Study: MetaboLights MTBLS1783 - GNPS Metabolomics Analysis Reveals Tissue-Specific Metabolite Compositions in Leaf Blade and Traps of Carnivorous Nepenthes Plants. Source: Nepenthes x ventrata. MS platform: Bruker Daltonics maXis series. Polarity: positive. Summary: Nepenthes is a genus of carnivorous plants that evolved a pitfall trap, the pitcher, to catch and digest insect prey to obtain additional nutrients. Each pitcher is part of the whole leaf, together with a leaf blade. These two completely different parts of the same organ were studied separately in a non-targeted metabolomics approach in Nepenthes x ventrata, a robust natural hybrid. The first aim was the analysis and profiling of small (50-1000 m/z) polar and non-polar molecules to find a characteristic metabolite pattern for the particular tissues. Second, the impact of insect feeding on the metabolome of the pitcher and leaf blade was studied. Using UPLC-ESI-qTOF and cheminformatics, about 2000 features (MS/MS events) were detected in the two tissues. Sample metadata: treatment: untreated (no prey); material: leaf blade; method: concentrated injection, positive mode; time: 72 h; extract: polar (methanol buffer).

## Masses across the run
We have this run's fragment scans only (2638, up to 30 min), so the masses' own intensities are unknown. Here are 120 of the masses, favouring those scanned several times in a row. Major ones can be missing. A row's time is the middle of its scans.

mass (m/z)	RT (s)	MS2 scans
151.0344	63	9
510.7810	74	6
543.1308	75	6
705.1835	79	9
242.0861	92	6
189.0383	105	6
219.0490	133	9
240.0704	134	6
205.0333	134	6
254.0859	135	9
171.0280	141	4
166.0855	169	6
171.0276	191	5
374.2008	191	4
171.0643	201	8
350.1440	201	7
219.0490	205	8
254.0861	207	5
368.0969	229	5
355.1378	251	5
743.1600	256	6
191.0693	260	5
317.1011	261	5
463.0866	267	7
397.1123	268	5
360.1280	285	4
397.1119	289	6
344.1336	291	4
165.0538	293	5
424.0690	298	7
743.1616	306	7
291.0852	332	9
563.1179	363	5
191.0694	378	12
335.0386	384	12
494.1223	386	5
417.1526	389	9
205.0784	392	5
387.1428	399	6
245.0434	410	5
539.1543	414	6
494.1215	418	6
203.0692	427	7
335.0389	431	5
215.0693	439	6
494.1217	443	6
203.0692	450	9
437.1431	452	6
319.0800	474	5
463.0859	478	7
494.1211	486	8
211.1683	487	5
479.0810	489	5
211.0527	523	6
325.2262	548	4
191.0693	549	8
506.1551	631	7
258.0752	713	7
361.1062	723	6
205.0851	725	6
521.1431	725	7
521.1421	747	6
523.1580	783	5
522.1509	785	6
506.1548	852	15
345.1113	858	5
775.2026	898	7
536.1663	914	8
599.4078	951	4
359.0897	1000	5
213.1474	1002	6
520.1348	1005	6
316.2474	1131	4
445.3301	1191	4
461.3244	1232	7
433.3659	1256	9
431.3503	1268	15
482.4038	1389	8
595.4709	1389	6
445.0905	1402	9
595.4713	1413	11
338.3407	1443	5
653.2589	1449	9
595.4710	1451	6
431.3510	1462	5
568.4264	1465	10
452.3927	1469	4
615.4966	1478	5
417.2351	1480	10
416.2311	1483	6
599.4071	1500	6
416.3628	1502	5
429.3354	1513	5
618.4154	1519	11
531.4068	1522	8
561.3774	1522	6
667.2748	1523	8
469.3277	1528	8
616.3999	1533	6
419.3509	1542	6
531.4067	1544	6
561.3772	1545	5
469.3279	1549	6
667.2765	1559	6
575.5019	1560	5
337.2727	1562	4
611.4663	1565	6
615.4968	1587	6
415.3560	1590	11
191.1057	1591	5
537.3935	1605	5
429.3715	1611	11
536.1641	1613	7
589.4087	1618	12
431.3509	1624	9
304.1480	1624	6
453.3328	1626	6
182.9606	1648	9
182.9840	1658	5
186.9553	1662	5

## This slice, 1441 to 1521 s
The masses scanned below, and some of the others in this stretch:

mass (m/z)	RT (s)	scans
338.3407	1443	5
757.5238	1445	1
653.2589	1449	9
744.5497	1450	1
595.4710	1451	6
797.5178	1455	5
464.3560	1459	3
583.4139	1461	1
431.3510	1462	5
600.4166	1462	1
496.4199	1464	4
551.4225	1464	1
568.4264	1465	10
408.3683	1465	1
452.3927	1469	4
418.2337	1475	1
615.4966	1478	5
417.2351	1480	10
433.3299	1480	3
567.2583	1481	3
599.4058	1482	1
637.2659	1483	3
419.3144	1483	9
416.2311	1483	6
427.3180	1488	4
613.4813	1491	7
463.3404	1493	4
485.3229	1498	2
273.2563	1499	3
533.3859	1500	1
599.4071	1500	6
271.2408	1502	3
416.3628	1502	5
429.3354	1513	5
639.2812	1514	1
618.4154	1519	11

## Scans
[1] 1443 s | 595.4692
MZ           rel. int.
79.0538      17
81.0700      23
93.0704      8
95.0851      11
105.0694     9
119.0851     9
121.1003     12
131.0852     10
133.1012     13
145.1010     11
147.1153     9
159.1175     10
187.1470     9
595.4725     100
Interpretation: Composition C39H63O4+; not identified further. Likely class: Glycerolipids.
Fragment ions: 595.4725: precursor; 187.1470: C14H19+; 145.1010: C11H13+; 133.1012: C10H13+; 131.0852: C10H11+; 121.1003: C9H13+; 119.0851: C9H11+; 105.0694: C8H9+; 95.0851: C7H11+; 93.0704: C7H9+; 81.0700: C6H9+; 79.0538: C6H7+

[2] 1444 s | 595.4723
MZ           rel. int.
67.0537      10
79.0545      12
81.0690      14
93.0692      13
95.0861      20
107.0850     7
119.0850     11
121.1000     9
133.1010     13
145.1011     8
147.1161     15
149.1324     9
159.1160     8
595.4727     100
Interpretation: Ion formula probably C39H63O4+.
Fragment ions: 595.4727: precursor; 159.1160: C12H15+; 149.1324: C11H17+; 147.1161: C11H15+; 145.1011: C11H13+; 133.1010: C10H13+; 121.1000: C9H13+; 119.0850: C9H11+; 107.0850: C8H11+; 95.0861: C7H11+; 93.0692: C7H9+; 81.0690: C6H9+; 79.0545: C6H7+; 67.0537: C5H7+

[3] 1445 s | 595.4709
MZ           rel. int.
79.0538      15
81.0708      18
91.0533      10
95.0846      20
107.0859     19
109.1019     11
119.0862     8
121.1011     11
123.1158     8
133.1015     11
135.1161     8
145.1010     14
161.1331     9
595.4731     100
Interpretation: Ion formula probably C39H63O4+.
Fragment ions: 595.4731: precursor; 145.1010: C11H13+; 135.1161: C10H15+; 133.1015: C10H13+; 123.1158: C9H15+; 121.1011: C9H13+; 107.0859: C8H11+; 95.0846: C7H11+; 91.0533: C7H7+; 79.0538: C6H7+

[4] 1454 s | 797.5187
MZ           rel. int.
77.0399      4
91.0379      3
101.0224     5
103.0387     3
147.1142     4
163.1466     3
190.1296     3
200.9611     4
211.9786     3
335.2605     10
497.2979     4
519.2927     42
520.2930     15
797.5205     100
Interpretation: By mass alone: 103.0387 C4H7O3+, 101.0224 C4H5O3+. Formula: undetermined. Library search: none.

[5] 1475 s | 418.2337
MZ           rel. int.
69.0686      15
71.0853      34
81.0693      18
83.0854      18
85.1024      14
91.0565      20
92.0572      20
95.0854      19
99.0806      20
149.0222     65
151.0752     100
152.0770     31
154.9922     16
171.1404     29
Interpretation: By mass alone: 151.0752 C9H11O2+, 99.0806 C6H11O+, 95.0854 C7H11+, 83.0854 C6H11+, 81.0693 C6H9+, 71.0853 C5H11+. Formula: undetermined. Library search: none.

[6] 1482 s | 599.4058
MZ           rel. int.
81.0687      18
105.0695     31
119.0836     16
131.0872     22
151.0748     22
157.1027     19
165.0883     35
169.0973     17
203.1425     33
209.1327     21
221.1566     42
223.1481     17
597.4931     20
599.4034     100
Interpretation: By mass alone: 105.0695 C8H9+. Formula: undetermined. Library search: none.

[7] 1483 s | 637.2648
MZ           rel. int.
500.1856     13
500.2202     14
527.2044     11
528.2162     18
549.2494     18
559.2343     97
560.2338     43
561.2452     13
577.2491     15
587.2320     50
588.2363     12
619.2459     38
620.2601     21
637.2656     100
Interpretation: Ion formula probably C36H37N4O7+. This scan alone may not settle the call.

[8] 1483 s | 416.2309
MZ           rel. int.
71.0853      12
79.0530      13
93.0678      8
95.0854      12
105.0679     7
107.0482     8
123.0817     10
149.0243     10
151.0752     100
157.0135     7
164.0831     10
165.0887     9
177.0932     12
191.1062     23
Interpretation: By mass alone: 151.0752 C9H11O2+, 95.0854 C7H11+, 71.0853 C5H11+. Formula: undetermined. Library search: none.

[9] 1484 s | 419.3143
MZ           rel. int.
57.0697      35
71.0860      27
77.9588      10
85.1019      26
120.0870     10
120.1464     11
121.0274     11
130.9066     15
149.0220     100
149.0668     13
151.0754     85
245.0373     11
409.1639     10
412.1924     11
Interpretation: Ion C26H43O4+, likely [M+H]+ of C26H42O4; structure open. Likely class: Benzene and substituted derivatives.
Candidates for C26H42O4 [M+H]+, with the chance of each: 0.26 Diisononyl phthalate, CC(C)CCCCCCOC(=O)c1ccccc1C(=O)OCCCCCCC(C)C; 0.05 Octyl decyl phthalate, CCCCCCCCCCOC(=O)c1ccccc1C(=O)OCCCCCCCC; 0.69 none of these
Fragment ions: 151.0754: C9H11O2+; 149.0220: C8H5O3+; 121.0274: C7H5O2+; 71.0860: C5H11+; 57.0697: C4H9+

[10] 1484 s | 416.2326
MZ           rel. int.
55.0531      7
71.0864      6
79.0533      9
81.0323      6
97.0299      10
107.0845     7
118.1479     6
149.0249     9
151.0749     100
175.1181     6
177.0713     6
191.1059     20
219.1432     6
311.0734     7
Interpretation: By mass alone: 151.0749 C9H11O2+. Formula: undetermined. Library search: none.

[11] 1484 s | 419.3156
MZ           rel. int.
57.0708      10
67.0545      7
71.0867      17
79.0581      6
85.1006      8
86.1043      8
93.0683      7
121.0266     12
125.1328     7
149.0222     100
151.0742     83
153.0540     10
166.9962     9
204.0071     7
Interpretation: Ion C26H43O4+, likely [M+H]+ of C26H42O4; structure open. Likely class: Benzene and substituted derivatives. This scan alone may not settle the call.
Candidates for C26H42O4 [M+H]+, with the chance of each: 0.23 Diisononyl phthalate, CC(C)CCCCCCOC(=O)c1ccccc1C(=O)OCCCCCCC(C)C; 0.04 Octyl decyl phthalate, CCCCCCCCCCOC(=O)c1ccccc1C(=O)OCCCCCCCC; 0.73 none of these
Fragment ions: 153.0540: C8H9O3+; 151.0742: C9H11O2+; 149.0222: C8H5O3+; 125.1328: C9H17+; 85.1006: C6H13+; 67.0545: C5H7+

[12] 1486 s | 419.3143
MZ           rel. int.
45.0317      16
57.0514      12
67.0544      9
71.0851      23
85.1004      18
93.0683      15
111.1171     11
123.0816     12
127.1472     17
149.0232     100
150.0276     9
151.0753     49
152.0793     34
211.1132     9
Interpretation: Ion C26H43O4+, likely [M+H]+ of C26H42O4; structure open. Likely class: Benzene and substituted derivatives.
Candidates for C26H42O4 [M+H]+, with the chance of each: 0.26 Diisononyl phthalate, CC(C)CCCCCCOC(=O)c1ccccc1C(=O)OCCCCCCC(C)C; 0.06 Octyl decyl phthalate, CCCCCCCCCCOC(=O)c1ccccc1C(=O)OCCCCCCCC; 0.04 2-octadecoxycarbonylbenzoic acid, CCCCCCCCCCCCCCCCCCOC(=O)c1ccccc1C(=O)O; 0.03 Dinonyl phthalate, CCCCCCCCCOC(=O)c1ccccc1C(=O)OCCCCCCCCC; 0.61 none of these
Fragment ions: 151.0753: C9H11O2+; 149.0232: C8H5O3+; 127.1472: C9H19+; 111.1171: C8H15+; 85.1004: C6H13+; 71.0851: C5H11+; 67.0544: C5H7+

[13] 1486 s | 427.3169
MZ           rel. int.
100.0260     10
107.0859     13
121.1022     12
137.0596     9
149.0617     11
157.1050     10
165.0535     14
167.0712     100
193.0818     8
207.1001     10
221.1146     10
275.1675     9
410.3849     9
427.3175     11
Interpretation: By mass alone: 137.0596 C8H9O2+. Formula: undetermined. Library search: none.

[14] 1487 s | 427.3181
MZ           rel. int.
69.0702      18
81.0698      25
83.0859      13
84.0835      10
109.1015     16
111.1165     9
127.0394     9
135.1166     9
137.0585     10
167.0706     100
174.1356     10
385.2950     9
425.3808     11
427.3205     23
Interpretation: Ion formula probably C28H43O3+. Likely class: Prenol lipids.
Candidates for C28H42O3 [M+H]+, with the chance of each: 0.08 CC(C)=CCCC(C)=CCCC(C)=CCCC1(C)CCc2c(C)c(OO)cc(C)c2O1; 0.05 CC(C)=CCCC(C)=CCCC(C)=CCCC1(C)CCc2c(C)c(C)c(O)c(O)c2O1; 0.04 CC(C)=CCCC(C)=CCCC(C)=CCCC1(C)CCc2cc(OO)c(C)c(C)c2O1; 0.83 none of these
Fragment ions: 427.3205: precursor; 167.0706: C9H11O3+; 137.0585: C8H9O2+; 135.1166: C10H15+; 127.0394: C6H7O3+; 111.1165: C8H15+; 109.1015: C8H13+; 83.0859: C6H11+; 81.0698: C6H9+; 69.0702: C5H9+

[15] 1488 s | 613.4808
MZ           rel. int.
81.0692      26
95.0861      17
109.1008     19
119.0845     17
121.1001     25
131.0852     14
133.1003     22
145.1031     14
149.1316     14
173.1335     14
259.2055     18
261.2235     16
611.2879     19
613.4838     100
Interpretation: Ion formula probably C39H65O5+.
Fragment ions: 613.4838: precursor; 259.2055: C18H27O+; 149.1316: C11H17+; 133.1003: C10H13+; 131.0852: C10H11+; 121.1001: C9H13+; 119.0845: C9H11+; 109.1008: C8H13+; 95.0861: C7H11+; 81.0692: C6H9+

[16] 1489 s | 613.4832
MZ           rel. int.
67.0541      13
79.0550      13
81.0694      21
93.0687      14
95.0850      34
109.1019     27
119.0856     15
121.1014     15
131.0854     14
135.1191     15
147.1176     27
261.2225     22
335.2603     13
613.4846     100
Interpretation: By mass alone: 131.0854 C10H11+, 119.0856 C9H11+, 95.0850 C7H11+, 81.0694 C6H9+, 67.0541 C5H7+. Formula: undetermined. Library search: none.

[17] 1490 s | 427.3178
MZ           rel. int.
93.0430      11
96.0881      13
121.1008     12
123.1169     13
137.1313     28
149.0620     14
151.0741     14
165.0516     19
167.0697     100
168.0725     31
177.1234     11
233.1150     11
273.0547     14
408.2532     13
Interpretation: Ion formula probably C28H43O3+.

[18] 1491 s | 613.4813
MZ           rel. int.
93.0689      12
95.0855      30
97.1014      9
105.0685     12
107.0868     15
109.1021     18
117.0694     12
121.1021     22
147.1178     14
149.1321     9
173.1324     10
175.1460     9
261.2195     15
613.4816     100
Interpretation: Ion formula probably C39H65O5+.

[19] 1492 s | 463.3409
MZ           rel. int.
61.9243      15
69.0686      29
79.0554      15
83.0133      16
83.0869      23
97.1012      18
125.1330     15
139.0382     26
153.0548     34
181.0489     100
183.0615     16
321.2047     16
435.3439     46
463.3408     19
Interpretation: Ion formula probably C28H47O5+.
Fragment ions: 463.3408: precursor; 435.3439: C27H47O4+ (CO lost); 321.2047: C19H29O4+ (C9H18O lost); 181.0489: C9H9O4+; 153.0548: C8H9O3+; 139.0382: C7H7O3+; 125.1330: C9H17+; 97.1012: C7H13+; 83.0133: C4H3O2+

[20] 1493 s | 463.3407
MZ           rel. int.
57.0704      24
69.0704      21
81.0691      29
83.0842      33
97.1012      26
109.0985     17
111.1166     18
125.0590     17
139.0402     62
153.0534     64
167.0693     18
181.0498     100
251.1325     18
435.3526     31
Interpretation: Ion formula probably C28H47O5+.
Fragment ions: 181.0498: C9H9O4+; 167.0693: C9H11O3+; 153.0534: C8H9O3+; 125.0590: C7H9O2+; 111.1166: C8H15+; 97.1012: C7H13+; 81.0691: C6H9+; 69.0704: C5H9+; 57.0704: C4H9+

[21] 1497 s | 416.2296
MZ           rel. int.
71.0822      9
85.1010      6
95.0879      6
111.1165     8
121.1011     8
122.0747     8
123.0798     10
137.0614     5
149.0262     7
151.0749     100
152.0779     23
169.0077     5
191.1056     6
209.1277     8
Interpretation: By mass alone: 151.0749 C9H11O2+, 123.0798 C8H11O+, 121.1011 C9H13+, 111.1165 C8H15+, 85.1010 C6H13+. Formula: undetermined. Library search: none.

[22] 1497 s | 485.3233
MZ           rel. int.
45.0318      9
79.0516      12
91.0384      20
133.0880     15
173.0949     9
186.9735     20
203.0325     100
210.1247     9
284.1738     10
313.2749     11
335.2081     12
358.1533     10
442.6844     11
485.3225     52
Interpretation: Ion formula probably C28H46NaO5+. Another ion of the same compound would help confirm this.

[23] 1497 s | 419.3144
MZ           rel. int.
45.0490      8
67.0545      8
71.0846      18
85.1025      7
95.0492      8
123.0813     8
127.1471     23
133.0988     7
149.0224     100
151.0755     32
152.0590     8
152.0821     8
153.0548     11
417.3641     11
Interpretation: Ion C26H43O4+, likely [M+H]+ of C26H42O4; structure open. Likely class: Benzene and substituted derivatives.
Candidates for C26H42O4 [M+H]+, with the chance of each: 0.26 Diisononyl phthalate, CC(C)CCCCCCOC(=O)c1ccccc1C(=O)OCCCCCCC(C)C; 0.06 Octyl decyl phthalate, CCCCCCCCCCOC(=O)c1ccccc1C(=O)OCCCCCCCC; 0.04 Dinonyl phthalate, CCCCCCCCCOC(=O)c1ccccc1C(=O)OCCCCCCCCC; 0.64 none of these
Fragment ions: 153.0548: C8H9O3+; 151.0755: C9H11O2+; 149.0224: C8H5O3+; 127.1471: C9H19+; 95.0492: C6H7O+; 71.0846: C5H11+; 67.0545: C5H7+

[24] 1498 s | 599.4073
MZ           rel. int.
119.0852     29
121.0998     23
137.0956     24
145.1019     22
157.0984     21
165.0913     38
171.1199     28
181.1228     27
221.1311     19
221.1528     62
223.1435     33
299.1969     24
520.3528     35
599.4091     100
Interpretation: Ion formula probably C40H55O4+. Likely class: Prenol lipids.
Candidates, with the chance of each: 0.13 Fucoxanthinol, CC(C=C=C1C(C)(C)CC(O)CC1(C)O)=CC=CC(C)=CC=CC=C(C)C=CC=C(C)C(=O)CC12OC1(C)CC(O)CC2(C)C as [M+H-H2O]+; 0.03 CC(C=CC=C(C)C=CC1C(C)=CC(O)CC1(C)C)=CC=CC=C(C)C=CC=C(CO)C(=O)CC1C(C)=CC(=O)CC1(C)C as [M+H]+; 0.84 none of these
Fragment ions: 599.4091: precursor; 520.3528: C34H48O4+•; 221.1528: C14H21O2+; 221.1311: C17H17+; 165.0913: C10H13O2+; 137.0956: C9H13O+; 121.0998: C9H13+; 119.0852: C9H11+

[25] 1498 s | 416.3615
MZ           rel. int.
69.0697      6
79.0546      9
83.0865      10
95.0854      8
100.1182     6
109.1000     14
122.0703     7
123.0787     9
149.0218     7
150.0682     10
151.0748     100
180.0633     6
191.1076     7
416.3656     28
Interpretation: By mass alone: 122.0703 C6H8N3+, 95.0854 C7H11+, 69.0697 C5H9+. Formula: undetermined. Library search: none.

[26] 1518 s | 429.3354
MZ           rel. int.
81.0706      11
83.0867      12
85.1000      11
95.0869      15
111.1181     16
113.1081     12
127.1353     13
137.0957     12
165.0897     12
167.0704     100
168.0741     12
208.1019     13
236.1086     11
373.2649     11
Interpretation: Ion formula probably C28H45O3+.
Fragment ions: 167.0704: C9H11O3+; 165.0897: C10H13O2+; 137.0957: C9H13O+; 85.1000: C6H13+

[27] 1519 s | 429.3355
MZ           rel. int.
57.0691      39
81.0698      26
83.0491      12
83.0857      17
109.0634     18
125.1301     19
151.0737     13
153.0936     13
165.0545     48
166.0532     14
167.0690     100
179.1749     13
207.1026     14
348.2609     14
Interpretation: Ion formula probably C28H45O3+. This scan alone may not settle the call.
Fragment ions: 167.0690: C9H11O3+; 165.0545: C9H9O3+; 83.0857: C6H11+; 83.0491: C5H7O+; 81.0698: C6H9+; 57.0691: C4H9+

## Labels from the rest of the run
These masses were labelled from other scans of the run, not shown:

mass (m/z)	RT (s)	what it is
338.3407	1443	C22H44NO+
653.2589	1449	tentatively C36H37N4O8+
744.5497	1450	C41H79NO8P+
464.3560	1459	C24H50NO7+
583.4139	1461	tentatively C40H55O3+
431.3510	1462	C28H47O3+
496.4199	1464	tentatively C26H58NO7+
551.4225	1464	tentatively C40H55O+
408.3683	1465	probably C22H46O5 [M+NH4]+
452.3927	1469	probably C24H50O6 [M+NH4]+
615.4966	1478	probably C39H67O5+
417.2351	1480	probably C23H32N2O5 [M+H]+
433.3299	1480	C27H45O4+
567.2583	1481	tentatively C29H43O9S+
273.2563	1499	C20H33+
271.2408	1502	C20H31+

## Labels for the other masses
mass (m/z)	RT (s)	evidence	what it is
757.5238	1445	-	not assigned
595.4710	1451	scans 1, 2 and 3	C39H63O4+
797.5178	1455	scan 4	not assigned
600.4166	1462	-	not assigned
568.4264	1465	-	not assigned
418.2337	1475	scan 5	not assigned
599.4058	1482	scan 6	not assigned
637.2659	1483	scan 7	tentatively C36H37N4O7+
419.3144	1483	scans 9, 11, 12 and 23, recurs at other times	probably C26H42O4 [M+H]+ (perhaps background, or a peak's tail)
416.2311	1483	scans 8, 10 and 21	not assigned
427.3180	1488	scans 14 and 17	tentatively C28H43O3+
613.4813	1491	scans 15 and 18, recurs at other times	tentatively C39H65O5+ (perhaps background, or a peak's tail)
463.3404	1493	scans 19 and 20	tentatively C28H47O5+
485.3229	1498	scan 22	tentatively C28H46NaO5+
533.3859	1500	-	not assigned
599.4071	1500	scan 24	tentatively C40H55O4+
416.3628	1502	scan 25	not assigned
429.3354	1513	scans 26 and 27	tentatively C28H45O3+
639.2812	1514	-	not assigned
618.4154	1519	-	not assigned